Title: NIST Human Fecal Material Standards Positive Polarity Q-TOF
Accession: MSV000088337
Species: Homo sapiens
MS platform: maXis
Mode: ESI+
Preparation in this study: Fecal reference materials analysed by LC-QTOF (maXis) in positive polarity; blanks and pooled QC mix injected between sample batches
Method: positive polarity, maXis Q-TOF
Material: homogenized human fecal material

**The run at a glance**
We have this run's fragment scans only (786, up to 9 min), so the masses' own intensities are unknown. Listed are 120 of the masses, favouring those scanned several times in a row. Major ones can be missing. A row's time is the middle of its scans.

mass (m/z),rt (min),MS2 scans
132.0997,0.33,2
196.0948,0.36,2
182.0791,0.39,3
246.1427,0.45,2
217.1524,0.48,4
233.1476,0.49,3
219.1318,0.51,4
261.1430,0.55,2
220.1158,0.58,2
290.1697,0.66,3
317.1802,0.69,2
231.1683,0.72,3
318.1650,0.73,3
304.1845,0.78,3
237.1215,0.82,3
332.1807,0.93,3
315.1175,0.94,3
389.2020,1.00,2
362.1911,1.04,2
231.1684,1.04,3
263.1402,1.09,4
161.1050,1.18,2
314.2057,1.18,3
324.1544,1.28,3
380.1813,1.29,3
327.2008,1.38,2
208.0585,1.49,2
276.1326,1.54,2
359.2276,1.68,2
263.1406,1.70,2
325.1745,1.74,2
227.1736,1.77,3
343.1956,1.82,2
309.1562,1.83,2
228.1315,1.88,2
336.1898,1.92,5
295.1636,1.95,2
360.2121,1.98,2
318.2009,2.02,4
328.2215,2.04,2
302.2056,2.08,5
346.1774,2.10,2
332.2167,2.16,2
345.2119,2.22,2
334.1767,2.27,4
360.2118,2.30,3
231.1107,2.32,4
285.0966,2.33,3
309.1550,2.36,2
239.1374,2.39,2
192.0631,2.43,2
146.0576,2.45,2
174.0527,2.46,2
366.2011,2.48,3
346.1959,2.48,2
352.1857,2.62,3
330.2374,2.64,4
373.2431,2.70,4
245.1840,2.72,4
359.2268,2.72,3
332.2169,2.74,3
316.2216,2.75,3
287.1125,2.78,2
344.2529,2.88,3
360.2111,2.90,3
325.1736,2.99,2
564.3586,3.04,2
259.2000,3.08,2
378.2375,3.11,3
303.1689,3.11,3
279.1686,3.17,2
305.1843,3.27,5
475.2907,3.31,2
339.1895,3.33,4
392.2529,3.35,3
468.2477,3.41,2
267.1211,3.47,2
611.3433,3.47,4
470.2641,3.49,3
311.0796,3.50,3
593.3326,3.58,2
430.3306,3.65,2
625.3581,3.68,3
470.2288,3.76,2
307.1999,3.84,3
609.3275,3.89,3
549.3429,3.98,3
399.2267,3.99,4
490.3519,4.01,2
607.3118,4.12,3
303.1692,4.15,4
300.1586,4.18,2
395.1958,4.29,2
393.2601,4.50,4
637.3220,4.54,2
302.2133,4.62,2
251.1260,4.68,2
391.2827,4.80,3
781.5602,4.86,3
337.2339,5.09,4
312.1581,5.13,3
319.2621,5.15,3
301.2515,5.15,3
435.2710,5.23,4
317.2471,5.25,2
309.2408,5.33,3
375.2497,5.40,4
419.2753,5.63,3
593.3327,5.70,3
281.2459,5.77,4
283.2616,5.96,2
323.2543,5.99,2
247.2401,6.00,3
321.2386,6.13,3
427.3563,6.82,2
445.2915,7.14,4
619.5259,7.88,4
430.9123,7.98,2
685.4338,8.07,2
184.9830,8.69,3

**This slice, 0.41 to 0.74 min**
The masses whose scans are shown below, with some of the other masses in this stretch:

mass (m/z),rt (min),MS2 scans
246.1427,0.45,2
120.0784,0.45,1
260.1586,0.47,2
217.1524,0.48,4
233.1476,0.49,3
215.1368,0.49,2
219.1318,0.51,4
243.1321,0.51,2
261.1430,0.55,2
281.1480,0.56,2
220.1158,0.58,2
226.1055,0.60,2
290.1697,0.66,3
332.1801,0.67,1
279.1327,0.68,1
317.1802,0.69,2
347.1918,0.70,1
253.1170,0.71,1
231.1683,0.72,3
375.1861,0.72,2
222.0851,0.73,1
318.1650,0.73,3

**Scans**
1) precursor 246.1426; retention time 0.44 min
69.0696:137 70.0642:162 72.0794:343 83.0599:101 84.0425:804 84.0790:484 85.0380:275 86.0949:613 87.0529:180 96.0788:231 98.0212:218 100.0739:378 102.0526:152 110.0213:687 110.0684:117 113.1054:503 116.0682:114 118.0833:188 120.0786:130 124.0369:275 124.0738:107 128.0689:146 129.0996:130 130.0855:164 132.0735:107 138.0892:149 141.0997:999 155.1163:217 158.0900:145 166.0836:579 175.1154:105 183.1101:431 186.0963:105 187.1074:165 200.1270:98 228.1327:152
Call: Fragments: 141.0997 C7H13N2O+, 110.0213 C5H4NO2+, 84.0425 C4H6NO+. [M+H]+ of C10H19N3O4; a weak lead is Asn-Leu, CC(C)CC(NC(=O)C(N)CC(N)=O)C(=O)O or something close to it. (p = 0.55) Likely class: Carboxylic acids and derivatives.

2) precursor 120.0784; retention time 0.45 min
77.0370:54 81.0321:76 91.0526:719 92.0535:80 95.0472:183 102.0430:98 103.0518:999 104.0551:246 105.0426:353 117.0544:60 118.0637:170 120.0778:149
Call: Precursor loses NH3 to 103.0518. Low-mass fragments fit 118.0637 C8H8N+, 91.0526 C7H7+, 77.0370 C6H5+. Possible markers: 91.0526 (benzyl or tropylium). Formula: undetermined. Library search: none.

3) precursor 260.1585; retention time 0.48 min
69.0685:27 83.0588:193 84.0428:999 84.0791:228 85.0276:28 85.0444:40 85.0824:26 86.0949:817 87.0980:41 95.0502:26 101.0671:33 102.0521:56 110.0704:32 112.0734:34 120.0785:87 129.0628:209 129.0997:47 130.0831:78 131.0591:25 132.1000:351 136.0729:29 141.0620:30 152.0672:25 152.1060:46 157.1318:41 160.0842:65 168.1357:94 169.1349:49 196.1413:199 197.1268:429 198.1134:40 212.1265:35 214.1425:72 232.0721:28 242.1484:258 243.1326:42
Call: Precursor loses CH2O2 + H2O to 196.1413. Assigned ions: 197.1268 C10H17N2O2+, 86.0949 C5H12N+, 84.0428 C4H6NO+. [M+H]+ of C11H21N3O4; a weak lead is Gln-Leu, CC(C)CC(NC(=O)C(N)CCC(N)=O)C(=O)O or something close to it. (p = 0.53) Likely class: Carboxylic acids and derivatives.

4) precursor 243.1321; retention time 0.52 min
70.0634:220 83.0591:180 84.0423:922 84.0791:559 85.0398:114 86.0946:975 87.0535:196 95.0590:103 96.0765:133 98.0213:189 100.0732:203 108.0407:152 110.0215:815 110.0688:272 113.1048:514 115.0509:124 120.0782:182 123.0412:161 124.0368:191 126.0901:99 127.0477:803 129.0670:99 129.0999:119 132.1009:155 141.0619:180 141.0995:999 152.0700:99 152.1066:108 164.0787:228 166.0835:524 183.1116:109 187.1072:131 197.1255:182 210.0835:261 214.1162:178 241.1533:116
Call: Precursor loses CH2O2 to 197.1255. Composition C11H19N2O4+; not identified further. This scan alone may not settle the call. (p = 0.97)

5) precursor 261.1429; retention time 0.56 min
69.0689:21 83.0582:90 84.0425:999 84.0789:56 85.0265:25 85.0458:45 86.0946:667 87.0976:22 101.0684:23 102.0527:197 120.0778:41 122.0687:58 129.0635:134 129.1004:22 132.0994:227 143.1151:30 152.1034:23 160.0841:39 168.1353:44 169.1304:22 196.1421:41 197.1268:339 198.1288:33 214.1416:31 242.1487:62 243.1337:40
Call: Assigned ions: 197.1268 C10H17N2O2+, 132.0994 C6H14NO2+, 86.0946 C5H12N+, 84.0425 C4H6NO+. C11H21N2O5+; most likely C11H20N2O5 as [M+H]+. No structure assigned. (p = 0.96). Likely class: Carboxylic acids and derivatives.
Chance of each structure for C11H20N2O5 [M+H]+:
- glutamylisoleucine, CCC(C)C(NC(=O)C(N)CCC(=O)O)C(=O)O 0.43
- Glu-Leu, CC(C)CC(NC(=O)C(N)CCC(=O)O)C(=O)O 0.03
- gamma-Glu-Ile, CCC(C)C(NC(=O)CCC(N)C(=O)O)C(=O)O 0.03
- other 0.51

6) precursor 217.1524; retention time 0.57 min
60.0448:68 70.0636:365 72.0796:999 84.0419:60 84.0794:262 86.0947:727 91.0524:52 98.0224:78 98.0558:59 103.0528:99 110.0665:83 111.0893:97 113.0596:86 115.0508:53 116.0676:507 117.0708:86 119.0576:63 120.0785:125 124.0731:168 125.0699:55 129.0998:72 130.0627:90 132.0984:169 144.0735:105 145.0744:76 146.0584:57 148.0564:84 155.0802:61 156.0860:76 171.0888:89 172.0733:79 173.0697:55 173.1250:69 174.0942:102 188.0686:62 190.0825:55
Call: Peaks explained: 86.0947 C5H12N+, 84.0794 C5H10N+, 72.0796 C4H10N+, 70.0636 C4H8N+. C10H21N2O3+; most likely C10H20N2O3 as [M+H]+. No structure assigned. (p = 0.91) Likely class: Carboxylic acids and derivatives.

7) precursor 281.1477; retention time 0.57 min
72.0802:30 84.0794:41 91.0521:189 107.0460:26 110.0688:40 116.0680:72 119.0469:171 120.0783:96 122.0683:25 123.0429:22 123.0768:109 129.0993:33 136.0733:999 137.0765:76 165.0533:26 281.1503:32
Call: Peaks explained: 136.0733 C8H10NO+, 91.0521 C7H7+. Tentative: Tyrosyl-Valine (C14H20N2O4, [M+H]+), CC(C)C(NC(=O)C(N)Cc1ccc(O)cc1)C(=O)O, or a close isomer. Compound class: Carboxylic acids and derivatives.

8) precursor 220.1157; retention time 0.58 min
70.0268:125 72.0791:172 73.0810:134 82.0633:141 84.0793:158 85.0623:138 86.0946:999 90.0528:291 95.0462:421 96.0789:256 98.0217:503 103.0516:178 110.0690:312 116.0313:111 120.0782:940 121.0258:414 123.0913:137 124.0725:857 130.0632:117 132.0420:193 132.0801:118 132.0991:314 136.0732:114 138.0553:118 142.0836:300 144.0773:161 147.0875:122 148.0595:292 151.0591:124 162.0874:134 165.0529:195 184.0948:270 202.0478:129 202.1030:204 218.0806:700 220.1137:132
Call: Precursor loses H2O to 202.1030. Composition C9H18NO5+; not identified further. This scan alone may not settle the call.

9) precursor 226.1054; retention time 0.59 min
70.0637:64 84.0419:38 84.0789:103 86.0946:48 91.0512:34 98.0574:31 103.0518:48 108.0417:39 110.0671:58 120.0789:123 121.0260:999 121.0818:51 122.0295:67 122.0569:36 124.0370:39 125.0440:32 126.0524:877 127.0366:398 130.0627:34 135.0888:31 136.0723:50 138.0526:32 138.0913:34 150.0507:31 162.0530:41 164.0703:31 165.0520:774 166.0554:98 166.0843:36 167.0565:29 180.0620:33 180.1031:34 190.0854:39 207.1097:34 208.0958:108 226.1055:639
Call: Assigned ions: 165.0520 C9H9O3+, 126.0524 C6H8NO2+, 121.0260 C7H5O2+. C11H16NO4+; most likely C11H15NO4 as [M+H]+. No structure assigned. (p = 0.91)

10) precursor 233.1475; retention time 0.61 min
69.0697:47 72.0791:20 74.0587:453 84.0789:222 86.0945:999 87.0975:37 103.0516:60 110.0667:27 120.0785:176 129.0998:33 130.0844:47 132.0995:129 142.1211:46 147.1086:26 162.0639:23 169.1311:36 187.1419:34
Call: Assigned product ions: 86.0945 C5H12N+, 74.0587 C3H8NO+. C10H21N2O4+; most likely C10H20N2O4 as [M+H]+. No structure assigned. (p = 0.98). Likely class: Carboxylic acids and derivatives.
Chance of each structure for C10H20N2O4 [M+H]+:
- Thr-Ile, CCC(C)C(NC(=O)C(N)C(C)O)C(=O)O 0.18
- Threonylleucine, CC(C)CC(NC(=O)C(N)C(C)O)C(=O)O 0.06
- other 0.76

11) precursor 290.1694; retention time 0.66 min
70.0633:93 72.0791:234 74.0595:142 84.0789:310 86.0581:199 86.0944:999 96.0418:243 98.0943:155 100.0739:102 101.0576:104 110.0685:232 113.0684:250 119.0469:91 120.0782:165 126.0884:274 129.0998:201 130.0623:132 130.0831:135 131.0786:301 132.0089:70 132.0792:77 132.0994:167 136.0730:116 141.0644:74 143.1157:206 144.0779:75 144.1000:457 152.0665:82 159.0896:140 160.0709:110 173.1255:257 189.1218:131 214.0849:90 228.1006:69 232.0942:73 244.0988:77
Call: Assigned ions: 173.1255 C8H17N2O2+, 144.1000 C7H14NO2+, 143.1157 C7H15N2O+, 86.0944 C5H12N+, 84.0789 C5H10N+, 72.0791 C4H10N+. C12H24N3O5+; most likely C12H23N3O5 as [M+H]+. No structure assigned. (p = 0.88)

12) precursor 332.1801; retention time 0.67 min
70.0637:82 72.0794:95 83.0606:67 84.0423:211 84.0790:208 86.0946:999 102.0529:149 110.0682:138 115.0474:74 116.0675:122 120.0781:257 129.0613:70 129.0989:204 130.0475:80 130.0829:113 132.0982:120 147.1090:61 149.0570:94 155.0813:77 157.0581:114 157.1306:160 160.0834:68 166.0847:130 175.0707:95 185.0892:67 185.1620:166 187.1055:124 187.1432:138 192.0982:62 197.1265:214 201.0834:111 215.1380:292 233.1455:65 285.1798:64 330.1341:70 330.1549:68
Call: Fragments: 215.1380 C10H19N2O3+, 197.1265 C10H17N2O2+, 86.0946 C5H12N+, 84.0423 C4H6NO+. Ion formula probably C14H26N3O6+. (p = 0.55).
Chance of each structure for C14H25N3O6 [M+H]+:
- Ile-Glu-Ala, CCC(C)C(N)C(=O)NC(CCC(=O)O)C(=O)NC(C)C(=O)O 0.06
- Ile-Ala-Glu, CCC(C)C(N)C(=O)NC(C)C(=O)NC(CCC(=O)O)C(=O)O 0.06
- other 0.88

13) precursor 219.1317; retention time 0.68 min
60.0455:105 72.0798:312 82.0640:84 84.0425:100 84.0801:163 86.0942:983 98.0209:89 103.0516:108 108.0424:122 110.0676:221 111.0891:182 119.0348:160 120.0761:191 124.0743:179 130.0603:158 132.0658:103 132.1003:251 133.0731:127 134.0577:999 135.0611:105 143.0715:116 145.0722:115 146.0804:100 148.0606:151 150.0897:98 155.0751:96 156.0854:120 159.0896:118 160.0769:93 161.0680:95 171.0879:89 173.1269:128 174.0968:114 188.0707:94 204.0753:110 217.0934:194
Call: C9H19N2O4+; most likely C9H18N2O4 as [M+H]+. No structure assigned. This scan alone may not settle the call. (p = 0.74).
Chance of each structure for C9H18N2O4 [M+H]+:
- Ser-Ile, CCC(C)C(NC(=O)C(N)CO)C(=O)O 0.13
- Serylleucine, CC(C)CC(NC(=O)C(N)CO)C(=O)O 0.09
- other 0.78

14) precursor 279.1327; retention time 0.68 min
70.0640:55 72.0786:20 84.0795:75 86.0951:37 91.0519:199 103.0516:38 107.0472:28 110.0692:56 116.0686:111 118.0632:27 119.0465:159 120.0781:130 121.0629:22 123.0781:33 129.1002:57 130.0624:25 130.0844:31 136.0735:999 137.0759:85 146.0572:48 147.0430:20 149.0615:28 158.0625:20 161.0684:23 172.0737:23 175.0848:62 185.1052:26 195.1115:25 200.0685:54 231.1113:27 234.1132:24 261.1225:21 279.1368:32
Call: Fragment formulas: 175.0848 C10H11N2O+, 136.0735 C8H10NO+, 129.1002 C6H13N2O+, 116.0686 C5H10NO2+, 84.0795 C5H10N+, 70.0640 C4H8N+. [M+H]+ of C14H18N2O4; a weak lead is tyrosyl-proline, NC(Cc1ccc(O)cc1)C(=O)N1CCCC1C(=O)O or something close to it. (p = 0.63) Likely class: Carboxylic acids and derivatives.

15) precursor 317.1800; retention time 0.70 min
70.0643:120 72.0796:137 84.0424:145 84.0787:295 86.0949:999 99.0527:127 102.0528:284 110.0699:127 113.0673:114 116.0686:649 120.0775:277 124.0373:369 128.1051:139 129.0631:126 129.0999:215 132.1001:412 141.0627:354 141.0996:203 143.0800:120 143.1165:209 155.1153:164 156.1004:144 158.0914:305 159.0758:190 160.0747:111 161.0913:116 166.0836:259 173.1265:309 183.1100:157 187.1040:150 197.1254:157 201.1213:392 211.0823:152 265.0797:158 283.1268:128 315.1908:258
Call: Fragment formulas: 201.1213 C9H17N2O3+, 173.1265 C8H17N2O2+, 132.1001 C6H14NO2+, 124.0373 C6H6NO2+, 116.0686 C5H10NO2+, 86.0949 C5H12N+. C13H25N4O5+; most likely C13H24N4O5 as [M+H]+. No structure assigned. (p = 0.96)

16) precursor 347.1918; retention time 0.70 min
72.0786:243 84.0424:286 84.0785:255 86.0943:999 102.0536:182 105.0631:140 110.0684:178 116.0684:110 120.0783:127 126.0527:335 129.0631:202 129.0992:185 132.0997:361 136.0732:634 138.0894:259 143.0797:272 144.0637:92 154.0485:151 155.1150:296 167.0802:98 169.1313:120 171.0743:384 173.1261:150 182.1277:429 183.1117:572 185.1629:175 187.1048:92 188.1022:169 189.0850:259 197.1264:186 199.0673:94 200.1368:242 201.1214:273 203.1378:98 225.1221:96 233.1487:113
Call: Low-mass fragments fit 154.0485 C7H8NO3+, 144.0637 C6H10NO3+, 143.0797 C6H11N2O2+, 116.0684 C5H10NO2+, 102.0536 C4H8NO2+. Formula: undetermined. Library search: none.

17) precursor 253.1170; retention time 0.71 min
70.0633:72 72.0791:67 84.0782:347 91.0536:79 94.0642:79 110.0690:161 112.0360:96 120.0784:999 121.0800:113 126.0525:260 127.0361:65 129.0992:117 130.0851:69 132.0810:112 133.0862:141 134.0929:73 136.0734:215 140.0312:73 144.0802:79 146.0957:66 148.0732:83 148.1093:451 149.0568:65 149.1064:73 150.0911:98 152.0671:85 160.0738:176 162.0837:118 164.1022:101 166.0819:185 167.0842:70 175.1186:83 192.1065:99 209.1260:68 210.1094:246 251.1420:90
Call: Precursor loses HNCO to 210.1094. [M+H]+ of C12H16N2O4; a weak lead is Ser-phe, NC(CO)C(=O)NC(Cc1ccccc1)C(=O)O or something close to it. (p = 0.69). Likely class: Carboxylic acids and derivatives. This scan alone may not settle the call.
Chance of each structure for C12H16N2O4 [M+H]+:
- Ser-phe, NC(CO)C(=O)NC(Cc1ccccc1)C(=O)O 0.26
- H-Phe-Ser-OH, NC(Cc1ccccc1)C(=O)NC(CO)C(=O)O 0.04
- other 0.70

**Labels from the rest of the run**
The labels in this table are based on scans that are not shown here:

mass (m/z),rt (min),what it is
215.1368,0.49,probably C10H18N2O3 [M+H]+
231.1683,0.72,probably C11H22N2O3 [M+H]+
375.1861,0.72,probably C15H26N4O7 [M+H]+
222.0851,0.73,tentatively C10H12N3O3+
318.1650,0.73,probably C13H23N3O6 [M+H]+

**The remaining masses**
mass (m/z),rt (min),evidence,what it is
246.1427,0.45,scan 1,"tentatively Asn-Leu or an isomer, C10H19N3O4 [M+H]+"
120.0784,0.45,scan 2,unknown
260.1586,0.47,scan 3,"tentatively Gln-Leu or an isomer, C11H21N3O4 [M+H]+"
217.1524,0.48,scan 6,probably C10H20N2O3 [M+H]+
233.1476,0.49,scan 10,probably C10H20N2O4 [M+H]+
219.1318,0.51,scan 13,probably C9H18N2O4 [M+H]+
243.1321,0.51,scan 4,probably C11H19N2O4+
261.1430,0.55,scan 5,probably C11H20N2O5 [M+H]+
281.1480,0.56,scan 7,"tentatively Tyrosyl-Valine or an isomer, C14H20N2O4 [M+H]+"
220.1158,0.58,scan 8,probably C9H18NO5+
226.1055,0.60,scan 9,probably C11H15NO4 [M+H]+
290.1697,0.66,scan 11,probably C12H23N3O5 [M+H]+
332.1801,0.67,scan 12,tentatively C14H26N3O6+
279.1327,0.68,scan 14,"tentatively tyrosyl-proline or an isomer, C14H18N2O4 [M+H]+"
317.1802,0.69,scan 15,probably C13H24N4O5 [M+H]+
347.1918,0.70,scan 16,unknown
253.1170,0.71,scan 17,"tentatively Ser-phe or an isomer, C12H16N2O4 [M+H]+"